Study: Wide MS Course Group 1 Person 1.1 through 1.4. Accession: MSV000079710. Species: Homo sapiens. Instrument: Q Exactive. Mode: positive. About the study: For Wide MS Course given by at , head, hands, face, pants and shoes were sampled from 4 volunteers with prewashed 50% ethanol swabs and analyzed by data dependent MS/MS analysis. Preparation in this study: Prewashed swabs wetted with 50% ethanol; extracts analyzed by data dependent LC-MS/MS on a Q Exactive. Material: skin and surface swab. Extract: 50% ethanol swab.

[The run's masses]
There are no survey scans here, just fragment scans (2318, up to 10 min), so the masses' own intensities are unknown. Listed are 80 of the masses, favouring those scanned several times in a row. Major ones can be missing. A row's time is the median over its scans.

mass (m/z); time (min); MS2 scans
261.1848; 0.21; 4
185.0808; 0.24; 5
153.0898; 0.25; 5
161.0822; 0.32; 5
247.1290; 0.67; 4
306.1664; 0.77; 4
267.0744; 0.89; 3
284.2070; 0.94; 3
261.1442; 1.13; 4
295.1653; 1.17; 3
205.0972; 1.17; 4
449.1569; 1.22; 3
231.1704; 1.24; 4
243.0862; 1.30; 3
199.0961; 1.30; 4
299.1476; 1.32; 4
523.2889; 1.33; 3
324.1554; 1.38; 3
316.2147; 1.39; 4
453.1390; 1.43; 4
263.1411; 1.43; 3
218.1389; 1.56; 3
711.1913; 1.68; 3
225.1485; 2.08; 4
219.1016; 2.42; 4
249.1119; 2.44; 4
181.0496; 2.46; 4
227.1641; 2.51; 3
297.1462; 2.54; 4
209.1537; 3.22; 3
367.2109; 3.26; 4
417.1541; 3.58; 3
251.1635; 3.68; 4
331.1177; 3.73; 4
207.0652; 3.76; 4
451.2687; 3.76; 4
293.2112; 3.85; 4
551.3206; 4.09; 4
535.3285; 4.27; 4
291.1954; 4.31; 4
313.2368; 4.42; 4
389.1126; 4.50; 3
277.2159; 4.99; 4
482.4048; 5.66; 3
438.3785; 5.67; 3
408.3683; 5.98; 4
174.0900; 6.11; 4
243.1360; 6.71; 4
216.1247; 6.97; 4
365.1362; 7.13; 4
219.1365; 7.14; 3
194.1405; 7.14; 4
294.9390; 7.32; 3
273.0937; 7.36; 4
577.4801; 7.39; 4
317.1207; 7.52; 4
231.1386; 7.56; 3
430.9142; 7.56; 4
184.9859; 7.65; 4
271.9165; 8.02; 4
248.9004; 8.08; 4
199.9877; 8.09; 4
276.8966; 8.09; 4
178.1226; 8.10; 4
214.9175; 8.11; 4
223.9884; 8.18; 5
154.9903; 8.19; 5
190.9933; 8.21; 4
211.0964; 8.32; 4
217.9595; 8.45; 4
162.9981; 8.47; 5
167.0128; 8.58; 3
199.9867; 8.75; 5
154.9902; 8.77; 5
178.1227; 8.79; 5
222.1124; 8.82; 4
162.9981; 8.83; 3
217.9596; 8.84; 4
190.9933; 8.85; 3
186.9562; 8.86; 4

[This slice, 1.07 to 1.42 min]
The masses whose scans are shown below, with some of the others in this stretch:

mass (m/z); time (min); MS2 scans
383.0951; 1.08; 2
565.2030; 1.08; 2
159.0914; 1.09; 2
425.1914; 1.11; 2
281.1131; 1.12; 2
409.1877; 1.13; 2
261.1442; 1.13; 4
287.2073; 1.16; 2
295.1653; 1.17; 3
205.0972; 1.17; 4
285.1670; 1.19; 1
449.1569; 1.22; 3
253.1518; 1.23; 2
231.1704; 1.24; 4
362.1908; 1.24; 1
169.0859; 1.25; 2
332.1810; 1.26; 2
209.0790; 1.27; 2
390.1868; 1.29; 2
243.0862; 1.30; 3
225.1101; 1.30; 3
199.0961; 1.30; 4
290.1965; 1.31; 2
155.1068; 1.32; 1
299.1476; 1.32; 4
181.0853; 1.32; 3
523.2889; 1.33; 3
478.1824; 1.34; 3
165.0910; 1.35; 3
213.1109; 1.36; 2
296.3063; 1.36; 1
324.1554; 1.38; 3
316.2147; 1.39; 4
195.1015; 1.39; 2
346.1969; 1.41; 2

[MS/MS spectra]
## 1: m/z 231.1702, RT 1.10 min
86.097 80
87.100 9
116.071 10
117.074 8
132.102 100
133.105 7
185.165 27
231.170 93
[M+H]+ of C11H22N2O3; a weak lead is ValylIsoleucine, CCC(C)C(NC(=O)C(N)C(C)C)C(=O)O or something close to it. Confidence 0.50. Likely class: Carboxylic acids and derivatives.
Possible structures for C11H22N2O3 [M+H]+ (probability): 0.07 Valylleucine, CC(C)CC(NC(=O)C(N)C(C)C)C(=O)O; 0.07 ValylIsoleucine, CCC(C)C(NC(=O)C(N)C(C)C)C(=O)O; 0.05 Leucylvaline, CC(C)CC(N)C(=O)NC(C(=O)O)C(C)C; 0.03 CCCCNCC(=O)NC(C(=O)O)C(C)C; 0.03 2-(5-aminopentanoylamino)-4-methylpentanoic acid, CC(C)CC(NC(=O)CCCCN)C(=O)O; 0.75 something else

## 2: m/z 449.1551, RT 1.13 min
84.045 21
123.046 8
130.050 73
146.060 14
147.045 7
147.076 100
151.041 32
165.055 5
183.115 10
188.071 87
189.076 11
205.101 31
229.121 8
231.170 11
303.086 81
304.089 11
Ion C21H25N2O9+, likely [M+H]+ of C21H24N2O9; structure open. Confidence 0.84.
Possible structures for C21H24N2O9 [M+H]+ (probability): 0.15 NC(=O)CCC(NCc1c(O)cc(O)c2c1OC(c1ccc(O)c(O)c1)C(O)C2)C(=O)O (in silico); 0.85 something else

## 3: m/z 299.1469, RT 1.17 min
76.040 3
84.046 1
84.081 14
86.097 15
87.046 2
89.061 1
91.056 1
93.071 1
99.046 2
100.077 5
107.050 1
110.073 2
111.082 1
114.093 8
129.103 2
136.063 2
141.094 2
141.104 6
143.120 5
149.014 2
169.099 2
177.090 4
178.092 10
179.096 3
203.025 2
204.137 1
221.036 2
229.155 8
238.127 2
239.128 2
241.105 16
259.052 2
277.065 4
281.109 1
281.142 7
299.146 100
Small ions: 86.097 C5H12N+, 84.081 C5H10N+, 76.040 C2H6NO2+. Often a marker: 86.097 (leucine or isoleucine immonium), 84.081 (lysine or pipecolate immonium); isomers are possible.

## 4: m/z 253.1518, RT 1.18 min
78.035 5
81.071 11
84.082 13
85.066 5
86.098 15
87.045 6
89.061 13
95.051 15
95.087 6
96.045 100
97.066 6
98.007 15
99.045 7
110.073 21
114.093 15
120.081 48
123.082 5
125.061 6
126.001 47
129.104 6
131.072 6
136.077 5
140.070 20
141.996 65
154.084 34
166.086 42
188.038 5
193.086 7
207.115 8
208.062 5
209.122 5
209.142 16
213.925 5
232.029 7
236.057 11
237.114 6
Elutes with scan 1, and the two masses fit one molecule, C11H22N2O3, as [M+H]+ there and [M+Na]+ here. Going by this scan only: No annotation.

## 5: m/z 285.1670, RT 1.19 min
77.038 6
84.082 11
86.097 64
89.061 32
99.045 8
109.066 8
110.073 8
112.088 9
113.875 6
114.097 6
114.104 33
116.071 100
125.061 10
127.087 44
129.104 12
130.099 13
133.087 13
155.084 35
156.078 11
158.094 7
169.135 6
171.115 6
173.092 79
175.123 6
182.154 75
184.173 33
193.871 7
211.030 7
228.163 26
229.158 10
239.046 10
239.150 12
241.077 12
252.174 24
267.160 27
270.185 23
Small ions: 127.087 C6H11N2O+, 86.097 C5H12N+, 77.038 C6H5+. Often a marker: 86.097 (leucine or isoleucine immonium); isomers are possible.

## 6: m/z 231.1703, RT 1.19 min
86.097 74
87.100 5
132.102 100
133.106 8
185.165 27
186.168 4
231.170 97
Peaks explained: 185.165 C10H21N2O+, 132.102 C6H14NO2+, 86.097 C5H12N+. Ion C11H23N2O3+, likely [M+H]+ of C11H22N2O3; structure open. Confidence 0.98.
Possible structures for C11H22N2O3 [M+H]+ (probability): 0.25 Valylleucine, CC(C)CC(NC(=O)C(N)C(C)C)C(=O)O; 0.11 ValylIsoleucine, CCC(C)C(NC(=O)C(N)C(C)C)C(=O)O; 0.04 Leucylvaline, CC(C)CC(N)C(=O)NC(C(=O)O)C(C)C; 0.60 something else

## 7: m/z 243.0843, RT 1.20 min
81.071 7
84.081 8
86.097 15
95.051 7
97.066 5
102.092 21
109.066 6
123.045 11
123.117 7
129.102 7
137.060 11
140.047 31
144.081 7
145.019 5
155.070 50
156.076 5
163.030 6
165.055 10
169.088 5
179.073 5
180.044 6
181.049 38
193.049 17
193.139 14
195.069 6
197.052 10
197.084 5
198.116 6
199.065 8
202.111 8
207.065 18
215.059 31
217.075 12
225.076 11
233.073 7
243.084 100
Small ions: 84.081 C5H10N+. Often a marker: 84.081 (lysine or pipecolate immonium); isomers are possible.

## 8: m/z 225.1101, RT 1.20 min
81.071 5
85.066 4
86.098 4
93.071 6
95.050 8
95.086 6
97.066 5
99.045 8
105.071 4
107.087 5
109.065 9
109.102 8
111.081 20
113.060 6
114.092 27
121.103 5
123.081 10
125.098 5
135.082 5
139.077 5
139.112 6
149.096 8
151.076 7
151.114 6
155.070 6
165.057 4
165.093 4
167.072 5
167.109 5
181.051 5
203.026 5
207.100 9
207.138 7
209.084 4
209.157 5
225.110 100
Mass differences fit H2O to 207.100. Small ions: 114.092 C6H12NO+, 113.060 C6H9O2+, 111.081 C7H11O+, 109.102 C8H13+, 99.045 C5H7O2+.

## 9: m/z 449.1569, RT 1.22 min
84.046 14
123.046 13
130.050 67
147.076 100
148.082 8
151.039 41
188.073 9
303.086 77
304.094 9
Fragment formulas: 303.086 C16H15O6+, 151.039 C8H7O3+, 147.076 C5H11N2O3+, 130.050 C5H8NO3+. Ion C21H25N2O9+, likely [M+H]+ of C21H24N2O9; structure open. Confidence 0.88.
Possible structures for C21H24N2O9 [M+H]+ (probability): 0.15 NC(=O)CCC(NCc1c(O)cc(O)c2c1OC(c1ccc(O)c(O)c1)C(O)C2)C(=O)O (in silico); 0.85 something else

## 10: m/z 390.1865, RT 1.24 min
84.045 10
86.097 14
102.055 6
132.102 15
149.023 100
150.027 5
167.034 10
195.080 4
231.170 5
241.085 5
[M+H]+ of C16H27N3O8; a weak lead is Glu-Glu-Ile, CCC(C)C(NC(=O)C(CCC(=O)O)NC(=O)C(N)CCC(=O)O)C(=O)O or something close to it. Confidence 0.51.

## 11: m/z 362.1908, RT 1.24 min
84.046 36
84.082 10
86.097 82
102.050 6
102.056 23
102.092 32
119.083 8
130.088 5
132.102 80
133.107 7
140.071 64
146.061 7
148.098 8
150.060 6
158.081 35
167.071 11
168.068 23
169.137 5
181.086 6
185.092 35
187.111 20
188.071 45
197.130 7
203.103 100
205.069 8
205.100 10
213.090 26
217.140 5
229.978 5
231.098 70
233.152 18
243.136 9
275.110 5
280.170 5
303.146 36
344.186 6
Small ions: 158.081 C7H12NO3+, 140.071 C7H10NO2+, 132.102 C6H14NO2+, 102.092 C5H12NO+, 86.097 C5H12N+. Often a marker: 86.097 (leucine or isoleucine immonium); isomers are possible.

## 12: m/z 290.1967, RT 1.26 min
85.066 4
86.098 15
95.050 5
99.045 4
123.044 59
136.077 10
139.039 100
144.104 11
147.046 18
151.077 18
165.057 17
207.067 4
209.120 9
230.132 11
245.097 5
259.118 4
No annotation.

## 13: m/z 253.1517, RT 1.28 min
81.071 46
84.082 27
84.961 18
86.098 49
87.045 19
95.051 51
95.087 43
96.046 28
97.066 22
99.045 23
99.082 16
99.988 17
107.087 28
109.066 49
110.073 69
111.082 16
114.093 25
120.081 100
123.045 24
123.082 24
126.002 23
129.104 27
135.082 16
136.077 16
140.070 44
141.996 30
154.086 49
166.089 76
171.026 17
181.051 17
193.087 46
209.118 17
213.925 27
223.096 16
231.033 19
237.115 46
Elutes with scan 1, and together they fit one molecule, C11H22N2O3, as [M+H]+ there and [M+Na]+ here. Without that clue: Unknown.

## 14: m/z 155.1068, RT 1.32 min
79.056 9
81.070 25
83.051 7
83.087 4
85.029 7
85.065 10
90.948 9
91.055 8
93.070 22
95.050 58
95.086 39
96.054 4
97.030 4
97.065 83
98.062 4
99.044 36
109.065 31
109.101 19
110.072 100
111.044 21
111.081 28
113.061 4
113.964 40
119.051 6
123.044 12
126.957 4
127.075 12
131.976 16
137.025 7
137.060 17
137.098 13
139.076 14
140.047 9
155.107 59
Ion C9H15O2+, likely [M+H]+ of C9H14O2; structure open. Confidence 0.83.

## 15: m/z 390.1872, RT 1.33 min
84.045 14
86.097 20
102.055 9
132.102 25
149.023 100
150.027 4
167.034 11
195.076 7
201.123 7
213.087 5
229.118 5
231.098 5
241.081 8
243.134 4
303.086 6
[M+H]+ of C16H27N3O8; a weak lead is Glu-Glu-Ile, CCC(C)C(NC(=O)C(CCC(=O)O)NC(=O)C(N)CCC(=O)O)C(=O)O or something close to it. Confidence 0.51.

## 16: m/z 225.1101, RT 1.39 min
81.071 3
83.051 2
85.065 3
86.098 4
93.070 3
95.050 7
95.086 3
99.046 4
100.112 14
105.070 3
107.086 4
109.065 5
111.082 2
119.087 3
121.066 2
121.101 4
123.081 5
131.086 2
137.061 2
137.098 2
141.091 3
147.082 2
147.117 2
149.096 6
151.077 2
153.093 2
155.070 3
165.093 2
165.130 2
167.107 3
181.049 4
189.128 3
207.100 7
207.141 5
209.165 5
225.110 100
Mass differences fit H2O to 207.100. Small ions: 141.091 C8H13O2+, 95.086 C7H11+, 85.065 C5H9O+, 81.071 C6H9+.

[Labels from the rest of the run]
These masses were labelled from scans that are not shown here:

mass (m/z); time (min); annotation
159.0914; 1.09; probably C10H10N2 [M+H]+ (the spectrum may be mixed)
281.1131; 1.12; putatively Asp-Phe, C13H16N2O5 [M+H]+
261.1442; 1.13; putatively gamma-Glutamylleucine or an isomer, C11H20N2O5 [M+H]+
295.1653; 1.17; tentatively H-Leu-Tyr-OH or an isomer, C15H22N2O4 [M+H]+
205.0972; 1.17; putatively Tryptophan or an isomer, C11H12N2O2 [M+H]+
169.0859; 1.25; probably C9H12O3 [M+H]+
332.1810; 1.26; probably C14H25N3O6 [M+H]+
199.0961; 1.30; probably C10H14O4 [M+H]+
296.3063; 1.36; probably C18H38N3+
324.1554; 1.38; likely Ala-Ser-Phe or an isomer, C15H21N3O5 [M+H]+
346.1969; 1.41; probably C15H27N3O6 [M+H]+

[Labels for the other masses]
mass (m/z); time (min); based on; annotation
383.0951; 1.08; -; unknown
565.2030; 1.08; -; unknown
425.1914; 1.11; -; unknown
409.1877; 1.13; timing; probably [2M+H]+ of the molecule that gives 205.0972 (putatively Tryptophan or an isomer)
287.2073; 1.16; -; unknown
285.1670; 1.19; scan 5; unknown
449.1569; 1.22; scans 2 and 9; probably C21H24N2O9 [M+H]+
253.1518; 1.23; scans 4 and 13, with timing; probably [M+Na]+ of the molecule that gives 231.1704 (tentatively ValylIsoleucine or an isomer)
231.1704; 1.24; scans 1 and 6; tentatively ValylIsoleucine or an isomer, C11H22N2O3 [M+H]+
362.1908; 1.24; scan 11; unknown
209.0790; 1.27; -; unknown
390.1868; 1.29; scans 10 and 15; tentatively Glu-Glu-Ile or an isomer, C16H27N3O8 [M+H]+
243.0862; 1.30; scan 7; unknown
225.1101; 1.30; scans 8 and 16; unknown
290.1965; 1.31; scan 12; unknown
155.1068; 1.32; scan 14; probably C9H14O2 [M+H]+
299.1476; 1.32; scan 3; unknown
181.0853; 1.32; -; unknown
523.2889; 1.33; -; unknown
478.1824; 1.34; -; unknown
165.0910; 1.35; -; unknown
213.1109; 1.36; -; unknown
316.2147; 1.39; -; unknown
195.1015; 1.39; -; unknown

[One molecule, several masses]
- At 1.17 min, 2 masses probably come from one molecule, putatively Tryptophan or an isomer (C11H12N2O2): 205.0972 [M+H]+ and 409.1877 [2M+H]+.
- At 1.24 min, 2 masses probably come from one molecule, tentatively ValylIsoleucine or an isomer (C11H22N2O3): 231.1704 [M+H]+ and 253.1518 [M+Na]+.